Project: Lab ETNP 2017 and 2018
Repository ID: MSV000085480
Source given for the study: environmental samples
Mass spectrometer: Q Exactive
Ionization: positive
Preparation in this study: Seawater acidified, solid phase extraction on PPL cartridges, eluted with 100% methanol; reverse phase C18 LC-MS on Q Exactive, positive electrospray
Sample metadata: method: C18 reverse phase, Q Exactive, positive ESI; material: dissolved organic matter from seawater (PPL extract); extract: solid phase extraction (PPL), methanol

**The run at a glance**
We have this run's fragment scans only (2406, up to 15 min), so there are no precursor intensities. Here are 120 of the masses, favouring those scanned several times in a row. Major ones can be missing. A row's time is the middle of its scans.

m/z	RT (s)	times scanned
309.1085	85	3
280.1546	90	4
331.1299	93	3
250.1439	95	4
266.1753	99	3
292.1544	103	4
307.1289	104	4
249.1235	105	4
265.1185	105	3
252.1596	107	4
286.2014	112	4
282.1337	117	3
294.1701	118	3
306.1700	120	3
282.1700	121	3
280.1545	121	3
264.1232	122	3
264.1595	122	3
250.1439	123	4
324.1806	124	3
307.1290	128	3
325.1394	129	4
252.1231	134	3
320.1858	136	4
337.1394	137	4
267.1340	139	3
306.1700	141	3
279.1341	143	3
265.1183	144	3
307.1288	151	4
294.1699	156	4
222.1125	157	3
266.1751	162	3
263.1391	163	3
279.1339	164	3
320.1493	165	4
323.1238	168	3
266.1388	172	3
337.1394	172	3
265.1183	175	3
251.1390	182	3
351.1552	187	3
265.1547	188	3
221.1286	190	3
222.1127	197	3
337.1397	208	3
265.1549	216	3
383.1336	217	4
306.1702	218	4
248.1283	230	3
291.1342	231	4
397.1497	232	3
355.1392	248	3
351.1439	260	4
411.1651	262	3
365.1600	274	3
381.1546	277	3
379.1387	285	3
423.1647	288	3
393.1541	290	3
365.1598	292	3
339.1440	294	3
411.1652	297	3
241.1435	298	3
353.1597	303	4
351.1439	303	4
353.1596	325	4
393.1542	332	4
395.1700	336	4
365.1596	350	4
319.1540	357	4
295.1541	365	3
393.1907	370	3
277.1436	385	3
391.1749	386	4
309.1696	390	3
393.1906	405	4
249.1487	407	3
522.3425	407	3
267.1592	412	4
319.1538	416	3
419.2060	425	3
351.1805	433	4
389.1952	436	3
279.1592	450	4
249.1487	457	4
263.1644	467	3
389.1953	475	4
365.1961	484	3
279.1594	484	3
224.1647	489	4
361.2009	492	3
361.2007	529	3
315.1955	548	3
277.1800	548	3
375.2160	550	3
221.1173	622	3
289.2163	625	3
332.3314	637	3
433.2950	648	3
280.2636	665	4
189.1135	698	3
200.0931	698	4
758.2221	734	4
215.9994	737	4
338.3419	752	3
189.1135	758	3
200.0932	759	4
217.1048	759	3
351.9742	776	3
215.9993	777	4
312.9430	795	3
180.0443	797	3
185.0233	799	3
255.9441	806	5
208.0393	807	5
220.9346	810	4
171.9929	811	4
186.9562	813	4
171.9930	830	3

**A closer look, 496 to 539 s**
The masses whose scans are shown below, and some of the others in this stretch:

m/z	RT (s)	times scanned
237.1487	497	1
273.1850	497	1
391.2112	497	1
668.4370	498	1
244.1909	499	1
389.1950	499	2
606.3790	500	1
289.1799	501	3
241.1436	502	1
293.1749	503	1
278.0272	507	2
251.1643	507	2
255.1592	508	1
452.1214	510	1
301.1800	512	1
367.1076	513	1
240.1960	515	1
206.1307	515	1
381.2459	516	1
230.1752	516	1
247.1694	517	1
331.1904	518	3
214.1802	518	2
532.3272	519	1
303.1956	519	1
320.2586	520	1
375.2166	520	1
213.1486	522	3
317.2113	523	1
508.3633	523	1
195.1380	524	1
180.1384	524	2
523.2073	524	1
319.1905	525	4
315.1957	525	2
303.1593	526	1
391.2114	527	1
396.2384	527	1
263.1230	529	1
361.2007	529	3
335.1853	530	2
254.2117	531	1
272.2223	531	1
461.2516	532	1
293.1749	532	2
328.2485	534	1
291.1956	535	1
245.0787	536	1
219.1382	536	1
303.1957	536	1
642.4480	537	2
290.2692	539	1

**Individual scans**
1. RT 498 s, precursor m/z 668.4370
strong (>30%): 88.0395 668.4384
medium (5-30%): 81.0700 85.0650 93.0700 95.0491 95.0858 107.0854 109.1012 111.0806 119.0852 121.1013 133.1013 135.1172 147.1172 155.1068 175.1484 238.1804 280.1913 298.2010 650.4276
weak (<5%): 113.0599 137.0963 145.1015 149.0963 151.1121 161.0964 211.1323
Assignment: Composition C36H62NO10+; not identified further. (p = 0.99).
Fragment ions: 81.0700 C6H9+ | 85.0650 C5H9O+ | 88.0395 C3H6NO2+ | 93.0700 C7H9+ | 95.0491 C6H7O+ | 95.0858 C7H11+ | 107.0854 C8H11+ | 109.1012 C8H13+ | 111.0806 C7H11O+ | 113.0599 C6H9O2+ | 119.0852 C9H11+ | 135.1172 C10H15+ | 137.0963 C9H13O+ | 147.1172 C11H15+ | 149.0963 C10H13O+ | 151.1121 C10H15O+ | 155.1068 C9H15O2+ | 161.0964 C11H13O+ | 175.1484 C13H19+ | 211.1323 C12H19O3+ | 238.1804 C14H24NO2+ | 280.1913 C16H26NO3+ | 298.2010 C16H28NO4+ | 650.4276 C36H60NO9+ loss of H2O | 668.4384 precursor

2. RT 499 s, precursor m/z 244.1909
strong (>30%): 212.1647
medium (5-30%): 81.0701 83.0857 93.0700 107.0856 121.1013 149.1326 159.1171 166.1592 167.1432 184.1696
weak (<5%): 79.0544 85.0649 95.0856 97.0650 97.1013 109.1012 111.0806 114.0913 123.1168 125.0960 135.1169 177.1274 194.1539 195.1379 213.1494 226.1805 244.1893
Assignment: Ion C13H26NO3+, likely [M+H]+ of C13H25NO3; structure open. (p = 1.00). Likely class: Fatty Acyls.
Fragment ions: 81.0701 C6H9+ loss of C7H17NO3 | 83.0857 C6H11+ loss of C7H15NO3 | 93.0700 C7H9+ | 97.0650 C6H9O+ loss of C7H17NO2 | 107.0856 C8H11+ | 149.1326 C11H17+ | 159.1171 C12H15+ | 166.1592 C11H20N+ loss of C2H6O3 | 167.1432 C11H19O+ loss of C2H7NO2 | 184.1696 C11H22NO+ loss of C2H4O2 | 194.1539 C12H20NO+ | 212.1647 C12H22NO2+ loss of CH4O | 244.1893 precursor

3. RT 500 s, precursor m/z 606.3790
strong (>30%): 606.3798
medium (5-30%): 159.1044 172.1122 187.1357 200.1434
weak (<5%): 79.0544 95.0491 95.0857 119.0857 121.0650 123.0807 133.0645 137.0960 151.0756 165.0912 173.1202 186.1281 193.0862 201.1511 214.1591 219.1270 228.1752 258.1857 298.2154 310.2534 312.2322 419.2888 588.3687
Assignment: Formula only (level 4): ion C37H52NO6+; adduct uncertain.
Fragment ions: 79.0544 C6H7+ | 95.0491 C6H7O+ | 95.0857 C7H11+ | 119.0857 C9H11+ | 121.0650 C8H9O+ | 123.0807 C8H11O+ | 133.0645 C9H9O+ | 137.0960 C9H13O+ | 151.0756 C9H11O2+ | 159.1044 C11H13N+• | 165.0912 C10H13O2+ | 172.1122 C12H14N+ | 186.1281 C13H16N+ | 187.1357 C13H17N+• | 193.0862 C11H13O3+ | 200.1434 C14H18N+ | 214.1591 C15H20N+ | 228.1752 C16H22N+ | 258.1857 C17H24NO+ | 310.2534 C22H32N+ | 312.2322 C21H30NO+ | 588.3687 C37H50NO5+ loss of H2O | 606.3798 precursor

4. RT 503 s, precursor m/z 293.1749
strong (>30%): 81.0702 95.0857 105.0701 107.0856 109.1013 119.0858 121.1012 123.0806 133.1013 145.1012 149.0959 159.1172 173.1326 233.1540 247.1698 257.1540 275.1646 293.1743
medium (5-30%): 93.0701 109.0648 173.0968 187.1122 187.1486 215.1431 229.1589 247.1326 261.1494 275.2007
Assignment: Composition C17H25O4+; not identified further. (p = 1.00).
Fragment ions: 81.0702 C6H9+ | 93.0701 C7H9+ | 95.0857 C7H11+ loss of C10H14O4 | 105.0701 C8H9+ loss of C9H16O4 | 107.0856 C8H11+ loss of C9H14O4 | 109.0648 C7H9O+ loss of C10H16O3 | 109.1013 C8H13+ loss of C9H12O4 | 119.0858 C9H11+ loss of C8H14O4 | 123.0806 C8H11O+ loss of C9H14O3 | 149.0959 C10H13O+ loss of C7H12O3 | 159.1172 C12H15+ loss of C5H10O4 | 173.0968 C12H13O+ loss of C5H12O3 | 173.1326 C13H17+ loss of C4H8O4 | 187.1122 C13H15O+ loss of C4H10O3 | 187.1486 C14H19+ loss of C3H6O4 | 215.1431 C15H19O+ loss of C2H6O3 | 229.1589 C16H21O+ loss of CH2O2 + H2O | 233.1540 C15H21O2+ loss of C2H4O2 | 247.1326 C15H19O3+ loss of C2H6O | 247.1698 C16H23O2+ loss of CH2O2 | 257.1540 C17H21O2+ loss of 2 H2O | 261.1494 C16H21O3+ loss of CH4O | 275.1646 C17H23O3+ loss of H2O | 293.1743 precursor

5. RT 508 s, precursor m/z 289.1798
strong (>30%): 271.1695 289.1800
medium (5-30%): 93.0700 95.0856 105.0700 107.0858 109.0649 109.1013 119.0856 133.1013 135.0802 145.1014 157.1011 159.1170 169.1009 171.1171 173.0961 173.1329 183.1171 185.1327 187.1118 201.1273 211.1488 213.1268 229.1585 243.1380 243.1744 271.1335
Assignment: Composition C18H25O3+; not identified further. (p = 1.00).
Fragment ions: 93.0700 C7H9+ loss of C11H16O3 | 95.0856 C7H11+ loss of C11H14O3 | 105.0700 C8H9+ loss of C10H16O3 | 107.0858 C8H11+ loss of C10H14O3 | 109.0649 C7H9O+ loss of C11H16O2 | 109.1013 C8H13+ loss of C10H12O3 | 119.0856 C9H11+ loss of C9H14O3 | 135.0802 C9H11O+ loss of C9H14O2 | 157.1011 C12H13+ loss of C6H12O3 | 159.1170 C12H15+ loss of C6H10O3 | 169.1009 C13H13+ loss of C5H12O3 | 171.1171 C13H15+ loss of C5H10O3 | 173.0961 C12H13O+ loss of C6H12O2 | 173.1329 C13H17+ loss of C5H8O3 | 183.1171 C14H15+ loss of C4H10O3 | 185.1327 C14H17+ loss of C4H8O3 | 187.1118 C13H15O+ loss of C5H10O2 | 201.1273 C14H17O+ loss of C4H8O2 | 211.1488 C16H19+ loss of C2H6O3 | 213.1268 C15H17O+ loss of C3H8O2 | 229.1585 C16H21O+ loss of C2H4O2 | 243.1380 C16H19O2+ loss of C2H6O | 243.1744 C17H23O+ loss of CH2O2 | 271.1695 C18H23O2+ loss of H2O | 289.1800 precursor

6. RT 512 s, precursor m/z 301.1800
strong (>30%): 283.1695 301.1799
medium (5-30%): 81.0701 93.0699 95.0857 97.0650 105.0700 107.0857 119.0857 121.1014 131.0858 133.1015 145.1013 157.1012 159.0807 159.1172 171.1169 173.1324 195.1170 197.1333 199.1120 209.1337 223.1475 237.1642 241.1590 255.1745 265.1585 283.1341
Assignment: Composition C19H25O3+; not identified further. (p = 1.00).
Fragment ions: 81.0701 C6H9+ | 93.0699 C7H9+ | 95.0857 C7H11+ | 97.0650 C6H9O+ | 105.0700 C8H9+ loss of C11H16O3 | 107.0857 C8H11+ loss of C11H14O3 | 119.0857 C9H11+ loss of C10H14O3 | 131.0858 C10H11+ loss of C9H14O3 | 157.1012 C12H13+ loss of C7H12O3 | 159.0807 C11H11O+ loss of C8H14O2 | 159.1172 C12H15+ loss of C7H10O3 | 171.1169 C13H15+ loss of C6H10O3 | 173.1324 C13H17+ loss of C6H8O3 | 195.1170 C15H15+ loss of C4H10O3 | 197.1333 C15H17+ loss of C4H8O3 | 199.1120 C14H15O+ loss of C5H10O2 | 223.1475 C17H19+ loss of C2H6O3 | 237.1642 C18H21+ loss of CH2O2 + H2O | 241.1590 C17H21O+ loss of C2H4O2 | 255.1745 C18H23O+ loss of CH2O2 | 265.1585 C19H21O+ loss of 2 H2O | 283.1695 C19H23O2+ loss of H2O | 301.1799 precursor

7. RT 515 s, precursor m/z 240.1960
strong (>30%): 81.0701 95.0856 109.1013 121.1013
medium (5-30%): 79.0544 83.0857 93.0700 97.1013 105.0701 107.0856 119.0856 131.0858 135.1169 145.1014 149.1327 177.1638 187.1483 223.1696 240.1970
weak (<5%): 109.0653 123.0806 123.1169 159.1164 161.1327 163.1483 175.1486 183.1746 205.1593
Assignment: Composition C14H26NO2+; not identified further. (p = 0.99).
Fragment ions: 79.0544 C6H7+ loss of C8H19NO2 | 81.0701 C6H9+ loss of C8H17NO2 | 83.0857 C6H11+ loss of C8H15NO2 | 93.0700 C7H9+ loss of C7H17NO2 | 95.0856 C7H11+ loss of C7H15NO2 | 97.1013 C7H13+ loss of C7H13NO2 | 105.0701 C8H9+ | 107.0856 C8H11+ loss of C6H15NO2 | 109.1013 C8H13+ loss of C6H13NO2 | 119.0856 C9H11+ | 123.0806 C8H11O+ loss of C6H15NO | 131.0858 C10H11+ | 135.1169 C10H15+ loss of C4H11NO2 | 149.1327 C11H17+ loss of C3H9NO2 | 177.1638 C13H21+ loss of CH5NO2 | 183.1746 C12H23O+ loss of C2H3NO | 187.1483 C14H19+ loss of 2 H2O + NH3 | 205.1593 C14H21O+ loss of H2O + NH3 | 223.1696 C14H23O2+ loss of NH3 | 240.1970 precursor

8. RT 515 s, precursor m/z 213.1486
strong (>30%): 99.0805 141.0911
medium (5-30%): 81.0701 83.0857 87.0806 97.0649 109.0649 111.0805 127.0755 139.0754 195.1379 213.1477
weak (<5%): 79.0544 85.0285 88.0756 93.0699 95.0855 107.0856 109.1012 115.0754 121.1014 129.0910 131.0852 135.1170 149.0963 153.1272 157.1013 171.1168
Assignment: Composition C12H21O3+; not identified further. (p = 1.00).
Fragment ions: 81.0701 C6H9+ loss of C6H12O3 | 83.0857 C6H11+ loss of C6H10O3 | 87.0806 C5H11O+ loss of C7H10O2 | 93.0699 C7H9+ loss of C5H12O3 | 97.0649 C6H9O+ loss of C6H12O2 | 99.0805 C6H11O+ loss of C6H10O2 | 109.0649 C7H9O+ loss of C5H12O2 | 111.0805 C7H11O+ loss of C5H10O2 | 127.0755 C7H11O2+ loss of C5H10O | 129.0910 C7H13O2+ loss of C5H8O | 139.0754 C8H11O2+ loss of C4H10O | 141.0911 C8H13O2+ loss of C4H8O | 195.1379 C12H19O2+ loss of H2O | 213.1477 precursor

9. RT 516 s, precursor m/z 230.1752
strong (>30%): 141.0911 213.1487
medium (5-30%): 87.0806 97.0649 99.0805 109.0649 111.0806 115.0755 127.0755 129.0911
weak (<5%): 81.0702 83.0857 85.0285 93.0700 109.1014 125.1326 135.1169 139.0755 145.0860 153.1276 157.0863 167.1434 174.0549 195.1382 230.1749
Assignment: Composition C12H24NO3+; not identified further. (p = 1.00).
Fragment ions: 87.0806 C5H11O+ loss of C7H13NO2 | 97.0649 C6H9O+ loss of C6H15NO2 | 99.0805 C6H11O+ loss of C6H13NO2 | 109.0649 C7H9O+ | 111.0806 C7H11O+ loss of C5H13NO2 | 115.0755 C6H11O2+ loss of C6H13NO | 127.0755 C7H11O2+ loss of C5H13NO | 129.0911 C7H13O2+ loss of C5H11NO | 141.0911 C8H13O2+ loss of C4H11NO | 195.1382 C12H19O2+ loss of H2O + NH3 | 213.1487 C12H21O3+ loss of NH3 | 230.1749 precursor

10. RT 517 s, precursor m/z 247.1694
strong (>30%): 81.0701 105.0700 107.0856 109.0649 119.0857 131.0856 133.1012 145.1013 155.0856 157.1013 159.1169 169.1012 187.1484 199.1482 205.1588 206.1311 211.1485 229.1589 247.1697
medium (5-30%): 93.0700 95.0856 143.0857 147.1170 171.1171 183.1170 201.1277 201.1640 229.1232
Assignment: Composition C16H23O2+; not identified further. (p = 1.00).
Fragment ions: 81.0701 C6H9+ loss of C10H14O2 | 93.0700 C7H9+ loss of C9H14O2 | 95.0856 C7H11+ loss of C9H12O2 | 105.0700 C8H9+ loss of C8H14O2 | 107.0856 C8H11+ loss of C8H12O2 | 109.0649 C7H9O+ loss of C9H14O | 119.0857 C9H11+ loss of C7H12O2 | 131.0856 C10H11+ loss of C6H12O2 | 143.0857 C11H11+ loss of C5H12O2 | 147.1170 C11H15+ loss of C5H8O2 | 157.1013 C12H13+ loss of C4H10O2 | 159.1169 C12H15+ loss of C4H8O2 | 169.1012 C13H13+ | 171.1171 C13H15+ loss of C3H8O2 | 183.1170 C14H15+ | 187.1484 C14H19+ loss of C2H4O2 | 199.1482 C15H19+ loss of CH4O2 | 201.1277 C14H17O+ loss of C2H6O | 201.1640 C15H21+ loss of CH2O2 | 205.1588 C14H21O+ loss of C2H2O | 206.1311 C13H18O2+• | 211.1485 C16H19+ loss of 2 H2O | 229.1589 C16H21O+ loss of H2O | 247.1697 precursor

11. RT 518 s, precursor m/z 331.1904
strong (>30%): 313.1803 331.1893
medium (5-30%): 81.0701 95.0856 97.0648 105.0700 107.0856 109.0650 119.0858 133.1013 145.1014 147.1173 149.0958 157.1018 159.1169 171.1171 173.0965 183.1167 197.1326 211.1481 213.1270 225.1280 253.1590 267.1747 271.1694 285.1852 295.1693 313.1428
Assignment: Composition C20H27O4+; not identified further. (p = 1.00).
Fragment ions: 81.0701 C6H9+ | 95.0856 C7H11+ | 97.0648 C6H9O+ | 105.0700 C8H9+ | 107.0856 C8H11+ | 109.0650 C7H9O+ | 119.0858 C9H11+ | 147.1173 C11H15+ loss of C9H12O4 | 149.0958 C10H13O+ loss of C10H14O3 | 157.1018 C12H13+ loss of C8H14O4 | 159.1169 C12H15+ loss of C8H12O4 | 171.1171 C13H15+ loss of C7H12O4 | 173.0965 C12H13O+ loss of C8H14O3 | 183.1167 C14H15+ loss of C6H12O4 | 197.1326 C15H17+ loss of C5H10O4 | 211.1481 C16H19+ loss of C4H8O4 | 213.1270 C15H17O+ loss of C5H10O3 | 225.1280 C16H17O+ loss of C4H10O3 | 253.1590 C18H21O+ loss of C2H6O3 | 267.1747 C19H23O+ loss of CH2O2 + H2O | 271.1694 C18H23O2+ loss of C2H4O2 | 285.1852 C19H25O2+ loss of CH2O2 | 295.1693 C20H23O2+ loss of 2 H2O | 313.1803 C20H25O3+ loss of H2O | 331.1893 precursor

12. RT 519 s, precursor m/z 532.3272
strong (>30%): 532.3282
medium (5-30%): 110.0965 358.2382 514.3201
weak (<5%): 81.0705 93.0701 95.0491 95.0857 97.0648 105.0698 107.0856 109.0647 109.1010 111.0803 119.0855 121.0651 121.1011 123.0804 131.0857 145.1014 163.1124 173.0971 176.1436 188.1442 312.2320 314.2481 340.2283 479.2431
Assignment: Ion formula probably C30H46NO7+. (p = 0.80).
Fragment ions: 81.0705 C6H9+ | 93.0701 C7H9+ | 95.0491 C6H7O+ | 95.0857 C7H11+ | 97.0648 C6H9O+ | 105.0698 C8H9+ | 107.0856 C8H11+ | 109.0647 C7H9O+ | 109.1010 C8H13+ | 110.0965 C7H12N+ | 111.0803 C7H11O+ | 119.0855 C9H11+ | 121.0651 C8H9O+ | 123.0804 C8H11O+ | 131.0857 C10H11+ | 163.1124 C11H15O+ | 173.0971 C12H13O+ | 176.1436 C12H18N+ | 188.1442 C13H18N+ | 312.2320 C21H30NO+ | 314.2481 C21H32NO+ | 340.2283 C22H30NO2+ loss of C8H16O5 | 358.2382 C22H32NO3+ loss of C8H14O4 | 532.3282 precursor

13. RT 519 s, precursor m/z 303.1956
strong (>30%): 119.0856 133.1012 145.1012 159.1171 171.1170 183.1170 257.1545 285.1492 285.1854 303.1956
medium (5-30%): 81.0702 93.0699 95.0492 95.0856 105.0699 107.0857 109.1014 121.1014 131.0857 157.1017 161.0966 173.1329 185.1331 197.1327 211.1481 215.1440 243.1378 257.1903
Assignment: Composition C19H27O3+; not identified further. (p = 1.00).
Fragment ions: 81.0702 C6H9+ | 93.0699 C7H9+ | 95.0492 C6H7O+ | 95.0856 C7H11+ | 105.0699 C8H9+ loss of C11H18O3 | 107.0857 C8H11+ loss of C11H16O3 | 109.1014 C8H13+ loss of C11H14O3 | 119.0856 C9H11+ loss of C10H16O3 | 131.0857 C10H11+ loss of C9H16O3 | 157.1017 C12H13+ loss of C7H14O3 | 159.1171 C12H15+ loss of C7H12O3 | 161.0966 C11H13O+ loss of C8H14O2 | 171.1170 C13H15+ loss of C6H12O3 | 173.1329 C13H17+ loss of C6H10O3 | 183.1170 C14H15+ loss of C5H12O3 | 185.1331 C14H17+ loss of C5H10O3 | 197.1327 C15H17+ loss of C4H10O3 | 211.1481 C16H19+ loss of C3H8O3 | 215.1440 C15H19O+ loss of C4H8O2 | 243.1378 C16H19O2+ loss of C3H8O | 257.1545 C17H21O2+ loss of C2H6O | 257.1903 C18H25O+ loss of CH2O2 | 285.1854 C19H25O2+ loss of H2O | 303.1956 precursor

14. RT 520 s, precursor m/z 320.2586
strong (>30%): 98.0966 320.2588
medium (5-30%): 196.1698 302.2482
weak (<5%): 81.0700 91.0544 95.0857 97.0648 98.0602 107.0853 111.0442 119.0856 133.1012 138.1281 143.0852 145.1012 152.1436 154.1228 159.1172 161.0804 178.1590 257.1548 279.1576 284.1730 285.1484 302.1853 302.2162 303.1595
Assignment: Ion C20H34NO2+, likely [M+H]+ of C20H33NO2; structure open. (p = 0.72).
Fragment ions: 98.0966 C6H12N+ | 152.1436 C10H18N+ loss of C10H16O2 | 196.1698 C12H22NO+ loss of C8H12O | 302.2482 C20H32NO+ loss of H2O | 320.2588 precursor

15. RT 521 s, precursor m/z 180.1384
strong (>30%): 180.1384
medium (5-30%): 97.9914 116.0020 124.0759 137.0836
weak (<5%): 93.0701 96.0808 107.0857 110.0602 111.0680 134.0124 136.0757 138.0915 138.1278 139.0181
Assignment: Composition C11H18NO+; not identified further. (p = 1.00).
Fragment ions: 110.0602 C6H8NO+ loss of C5H10 | 124.0759 C7H10NO+ loss of C4H8 | 136.0757 C8H10NO+ loss of C3H8 | 137.0836 C8H11NO+• | 138.0915 C8H12NO+ loss of C3H6 | 180.1384 precursor

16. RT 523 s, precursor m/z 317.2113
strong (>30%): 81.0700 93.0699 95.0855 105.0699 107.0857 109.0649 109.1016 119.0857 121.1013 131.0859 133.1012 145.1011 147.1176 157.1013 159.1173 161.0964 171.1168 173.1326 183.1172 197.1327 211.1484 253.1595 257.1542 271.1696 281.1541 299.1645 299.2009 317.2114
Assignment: Composition C20H29O3+; not identified further. (p = 1.00).
Fragment ions: 81.0700 C6H9+ | 93.0699 C7H9+ | 95.0855 C7H11+ | 105.0699 C8H9+ | 107.0857 C8H11+ | 109.0649 C7H9O+ | 109.1016 C8H13+ | 119.0857 C9H11+ loss of C11H18O3 | 131.0859 C10H11+ loss of C10H18O3 | 147.1176 C11H15+ loss of C9H14O3 | 157.1013 C12H13+ loss of C8H16O3 | 159.1173 C12H15+ loss of C8H14O3 | 161.0964 C11H13O+ loss of C9H16O2 | 171.1168 C13H15+ loss of C7H14O3 | 173.1326 C13H17+ loss of C7H12O3 | 183.1172 C14H15+ loss of C6H14O3 | 197.1327 C15H17+ loss of C5H12O3 | 211.1484 C16H19+ loss of C4H10O3 | 253.1595 C18H21O+ | 257.1542 C17H21O2+ loss of C3H8O | 271.1696 C18H23O2+ loss of C2H6O | 299.2009 C20H27O2+ loss of H2O | 317.2114 precursor

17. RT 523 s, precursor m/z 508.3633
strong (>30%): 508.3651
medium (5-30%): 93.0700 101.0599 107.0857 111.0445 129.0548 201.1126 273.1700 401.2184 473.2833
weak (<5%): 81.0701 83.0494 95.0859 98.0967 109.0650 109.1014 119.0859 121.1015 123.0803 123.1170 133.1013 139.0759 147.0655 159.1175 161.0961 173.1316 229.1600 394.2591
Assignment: Low-mass fragments fit 147.0655 C6H11O4+, 139.0759 C8H11O2+, 129.0548 C6H9O3+, 123.1170 C9H15+, 123.0803 C8H11O+, 119.0859 C9H11+, 111.0445 C6H7O2+, 109.1014 C8H13+, 109.0650 C7H9O+, 107.0857 C8H11+, 101.0599 C5H9O2+, 98.0967 C6H12N+, 95.0859 C7H11+, 93.0700 C7H9+, 83.0494 C5H7O+, 81.0701 C6H9+.

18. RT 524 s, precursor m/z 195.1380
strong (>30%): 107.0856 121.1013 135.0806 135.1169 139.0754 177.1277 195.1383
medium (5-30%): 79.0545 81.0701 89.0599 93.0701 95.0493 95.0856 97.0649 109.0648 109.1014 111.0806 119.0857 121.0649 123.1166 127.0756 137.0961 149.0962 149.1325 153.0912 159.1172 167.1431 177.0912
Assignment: Composition C12H19O2+; not identified further. (p = 1.00).
Fragment ions: 79.0545 C6H7+ loss of C6H12O2 | 81.0701 C6H9+ loss of C6H10O2 | 93.0701 C7H9+ loss of C5H10O2 | 95.0493 C6H7O+ loss of C6H12O | 95.0856 C7H11+ loss of C5H8O2 | 97.0649 C6H9O+ loss of C6H10O | 107.0856 C8H11+ loss of C4H8O2 | 109.0648 C7H9O+ loss of C5H10O | 109.1014 C8H13+ loss of C4H6O2 | 111.0806 C7H11O+ loss of C5H8O | 119.0857 C9H11+ loss of C3H8O2 | 121.0649 C8H9O+ loss of C4H10O | 123.1166 C9H15+ loss of C3H4O2 | 127.0756 C7H11O2+ loss of C5H8 | 135.0806 C9H11O+ loss of C3H8O | 135.1169 C10H15+ loss of C2H4O2 | 137.0961 C9H13O+ loss of C3H6O | 139.0754 C8H11O2+ loss of C4H8 | 149.0962 C10H13O+ loss of C2H6O | 149.1325 C11H17+ loss of CH2O2 | 153.0912 C9H13O2+ loss of C3H6 | 159.1172 C12H15+ loss of 2 H2O | 167.1431 C11H19O+ loss of CO | 177.1277 C12H17O+ loss of H2O | 195.1383 precursor

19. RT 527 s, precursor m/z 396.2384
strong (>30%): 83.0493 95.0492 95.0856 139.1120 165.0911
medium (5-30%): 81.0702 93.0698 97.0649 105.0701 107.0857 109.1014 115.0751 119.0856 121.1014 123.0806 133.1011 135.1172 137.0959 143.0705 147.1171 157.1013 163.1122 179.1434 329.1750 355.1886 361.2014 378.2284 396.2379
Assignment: Composition C21H34NO6+; not identified further. (p = 1.00).
Fragment ions: 81.0702 C6H9+ | 83.0493 C5H7O+ | 93.0698 C7H9+ | 95.0492 C6H7O+ | 95.0856 C7H11+ | 97.0649 C6H9O+ | 105.0701 C8H9+ | 107.0857 C8H11+ | 109.1014 C8H13+ | 115.0751 C6H11O2+ | 119.0856 C9H11+ | 123.0806 C8H11O+ | 135.1172 C10H15+ | 137.0959 C9H13O+ | 139.1120 C9H15O+ | 143.0705 C7H11O3+ | 147.1171 C11H15+ | 157.1013 C12H13+ | 163.1122 C11H15O+ | 165.0911 C10H13O2+ | 179.1434 C12H19O+ | 329.1750 C20H25O4+ | 361.2014 C21H29O5+ loss of H2O + NH3 | 378.2284 C21H32NO5+ loss of H2O | 396.2379 precursor

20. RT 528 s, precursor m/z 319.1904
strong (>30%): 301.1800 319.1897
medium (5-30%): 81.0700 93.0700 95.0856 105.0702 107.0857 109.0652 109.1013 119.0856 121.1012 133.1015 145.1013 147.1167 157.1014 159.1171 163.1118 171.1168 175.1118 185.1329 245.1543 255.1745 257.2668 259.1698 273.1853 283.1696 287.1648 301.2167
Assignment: Composition C19H27O4+; not identified further. (p = 1.00).
Fragment ions: 81.0700 C6H9+ | 93.0700 C7H9+ | 95.0856 C7H11+ | 105.0702 C8H9+ | 107.0857 C8H11+ | 109.0652 C7H9O+ | 109.1013 C8H13+ | 119.0856 C9H11+ | 147.1167 C11H15+ loss of C8H12O4 | 157.1014 C12H13+ loss of C7H14O4 | 159.1171 C12H15+ loss of C7H12O4 | 163.1118 C11H15O+ loss of C8H12O3 | 171.1168 C13H15+ loss of C6H12O4 | 175.1118 C12H15O+ loss of C7H12O3 | 185.1329 C14H17+ loss of C5H10O4 | 245.1543 C16H21O2+ loss of C3H6O2 | 255.1745 C18H23O+ loss of CH2O2 + H2O | 259.1698 C17H23O2+ loss of C2H4O2 | 273.1853 C18H25O2+ loss of CH2O2 | 283.1696 C19H23O2+ loss of 2 H2O | 287.1648 C18H23O3+ loss of CH4O | 301.1800 C19H25O3+ loss of H2O | 319.1897 precursor

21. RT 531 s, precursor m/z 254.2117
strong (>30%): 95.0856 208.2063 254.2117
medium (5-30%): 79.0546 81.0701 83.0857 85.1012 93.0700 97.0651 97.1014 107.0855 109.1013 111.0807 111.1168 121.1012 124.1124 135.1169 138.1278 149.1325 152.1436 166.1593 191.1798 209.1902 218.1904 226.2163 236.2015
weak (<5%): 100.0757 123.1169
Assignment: Composition C15H28NO2+; not identified further. (p = 0.99).
Fragment ions: 79.0546 C6H7+ loss of C9H21NO2 | 81.0701 C6H9+ loss of C9H19NO2 | 83.0857 C6H11+ loss of C9H17NO2 | 85.1012 C6H13+ loss of C9H15NO2 | 93.0700 C7H9+ loss of C8H19NO2 | 95.0856 C7H11+ loss of C8H17NO2 | 97.0651 C6H9O+ loss of C9H19NO | 97.1014 C7H13+ loss of C8H15NO2 | 100.0757 C5H10NO+ loss of C10H18O | 107.0855 C8H11+ loss of C7H17NO2 | 109.1013 C8H13+ loss of C7H15NO2 | 111.0807 C7H11O+ loss of C8H17NO | 111.1168 C8H15+ loss of C7H13NO2 | 123.1169 C9H15+ loss of C6H13NO2 | 124.1124 C8H14N+ loss of C7H14O2 | 135.1169 C10H15+ loss of C5H13NO2 | 138.1278 C9H16N+ loss of C6H12O2 | 149.1325 C11H17+ loss of C4H11NO2 | 152.1436 C10H18N+ loss of C5H10O2 | 166.1593 C11H20N+ loss of C4H8O2 | 191.1798 C14H23+ loss of CH5NO2 | 208.2063 C14H26N+ loss of CH2O2 | 209.1902 C14H25O+ loss of CH3NO | 218.1904 C15H24N+ loss of 2 H2O | 226.2163 C14H28NO+ loss of CO | 236.2015 C15H26NO+ loss of H2O | 254.2117 precursor

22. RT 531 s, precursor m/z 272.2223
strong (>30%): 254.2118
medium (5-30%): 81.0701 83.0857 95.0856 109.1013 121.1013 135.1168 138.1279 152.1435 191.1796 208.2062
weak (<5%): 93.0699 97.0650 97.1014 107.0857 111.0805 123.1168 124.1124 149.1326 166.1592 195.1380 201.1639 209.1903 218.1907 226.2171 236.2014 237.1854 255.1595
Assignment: Ion C15H30NO3+, likely [M+H]+ of C15H29NO3; structure open. (p = 0.98).
Chance of each structure for C15H29NO3 [M+H]+: 15-amino-15-oxopentadecanoic acid, NC(=O)CCCCCCCCCCCCCC(=O)O (in silico): 0.16 | not listed: 0.84
Fragment ions: 81.0701 C6H9+ loss of C9H21NO3 | 83.0857 C6H11+ loss of C9H19NO3 | 93.0699 C7H9+ | 95.0856 C7H11+ loss of C8H19NO3 | 107.0857 C8H11+ | 109.1013 C8H13+ loss of C7H17NO3 | 124.1124 C8H14N+ loss of C7H16O3 | 135.1168 C10H15+ | 138.1279 C9H16N+ loss of C6H14O3 | 152.1435 C10H18N+ loss of C5H12O3 | 166.1592 C11H20N+ loss of C4H10O3 | 191.1796 C14H23+ | 208.2062 C14H26N+ loss of CH2O2 + H2O | 209.1903 C14H25O+ loss of CH5NO2 | 226.2171 C14H28NO+ loss of CH2O2 | 236.2014 C15H26NO+ loss of 2 H2O | 254.2118 C15H28NO2+ loss of H2O

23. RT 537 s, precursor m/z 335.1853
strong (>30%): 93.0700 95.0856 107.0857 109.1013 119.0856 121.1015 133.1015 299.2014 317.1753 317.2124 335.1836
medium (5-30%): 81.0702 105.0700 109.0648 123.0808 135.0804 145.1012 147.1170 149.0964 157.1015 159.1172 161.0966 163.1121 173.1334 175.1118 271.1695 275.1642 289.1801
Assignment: Composition C19H27O5+; not identified further. (p = 1.00).
Fragment ions: 81.0702 C6H9+ | 93.0700 C7H9+ | 95.0856 C7H11+ | 105.0700 C8H9+ | 107.0857 C8H11+ | 109.0648 C7H9O+ | 109.1013 C8H13+ | 119.0856 C9H11+ | 123.0808 C8H11O+ | 135.0804 C9H11O+ | 147.1170 C11H15+ loss of C8H12O5 | 149.0964 C10H13O+ loss of C9H14O4 | 157.1015 C12H13+ loss of C7H14O5 | 159.1172 C12H15+ loss of C7H12O5 | 161.0966 C11H13O+ loss of C8H14O4 | 163.1121 C11H15O+ loss of C8H12O4 | 173.1334 C13H17+ loss of C6H10O5 | 175.1118 C12H15O+ loss of C7H12O4 | 271.1695 C18H23O2+ loss of CH2O2 + H2O | 275.1642 C17H23O3+ loss of C2H4O2 | 289.1801 C18H25O3+ loss of CH2O2 | 317.1753 C19H25O4+ loss of H2O | 335.1836 precursor

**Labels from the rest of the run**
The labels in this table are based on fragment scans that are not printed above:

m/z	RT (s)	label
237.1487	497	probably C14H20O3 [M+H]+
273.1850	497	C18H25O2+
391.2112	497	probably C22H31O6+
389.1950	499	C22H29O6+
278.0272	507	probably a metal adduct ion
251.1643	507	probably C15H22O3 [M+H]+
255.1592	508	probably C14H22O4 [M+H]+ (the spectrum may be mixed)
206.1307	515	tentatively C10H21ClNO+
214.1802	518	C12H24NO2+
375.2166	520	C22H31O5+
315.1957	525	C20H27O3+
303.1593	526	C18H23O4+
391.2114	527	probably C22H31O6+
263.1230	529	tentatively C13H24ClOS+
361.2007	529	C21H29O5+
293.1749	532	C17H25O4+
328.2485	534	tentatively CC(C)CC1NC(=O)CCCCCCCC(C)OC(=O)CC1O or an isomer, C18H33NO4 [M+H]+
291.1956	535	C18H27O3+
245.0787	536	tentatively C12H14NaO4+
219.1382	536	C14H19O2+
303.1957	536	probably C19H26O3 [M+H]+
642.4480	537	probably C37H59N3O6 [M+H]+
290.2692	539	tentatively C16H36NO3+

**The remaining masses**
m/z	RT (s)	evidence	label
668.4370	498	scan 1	C36H62NO10+
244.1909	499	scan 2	probably C13H25NO3 [M+H]+
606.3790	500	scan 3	C37H52NO6+
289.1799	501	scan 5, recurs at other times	C18H25O3+ (perhaps background, or a peak's tail)
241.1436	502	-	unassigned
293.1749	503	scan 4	C17H25O4+
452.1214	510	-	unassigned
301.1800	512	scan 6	C19H25O3+
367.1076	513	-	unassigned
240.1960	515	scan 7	C14H26NO2+
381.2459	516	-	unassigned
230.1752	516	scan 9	C12H24NO3+
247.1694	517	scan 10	C16H23O2+
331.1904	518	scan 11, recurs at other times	C20H27O4+ (perhaps background, or a peak's tail)
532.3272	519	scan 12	tentatively C30H46NO7+
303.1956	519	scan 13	C19H27O3+
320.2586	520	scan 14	probably C20H33NO2 [M+H]+
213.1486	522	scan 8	C12H21O3+
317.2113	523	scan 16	C20H29O3+
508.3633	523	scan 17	unassigned
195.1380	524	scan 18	C12H19O2+
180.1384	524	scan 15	C11H18NO+
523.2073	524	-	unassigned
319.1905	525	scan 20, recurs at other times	C19H27O4+ (perhaps background, or a peak's tail)
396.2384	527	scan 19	C21H34NO6+
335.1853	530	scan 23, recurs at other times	C19H27O5+ (perhaps background, or a peak's tail)
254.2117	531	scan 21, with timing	probably [M+H-H2O]+ of the molecule that gives 272.2223 (C15H29NO3)
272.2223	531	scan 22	probably C15H29NO3 [M+H]+
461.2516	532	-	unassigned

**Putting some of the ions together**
- At 531 s, 2 masses probably come from one molecule, C15H29NO3: 272.2223 [M+H]+ and 254.2117 [M+H-H2O]+.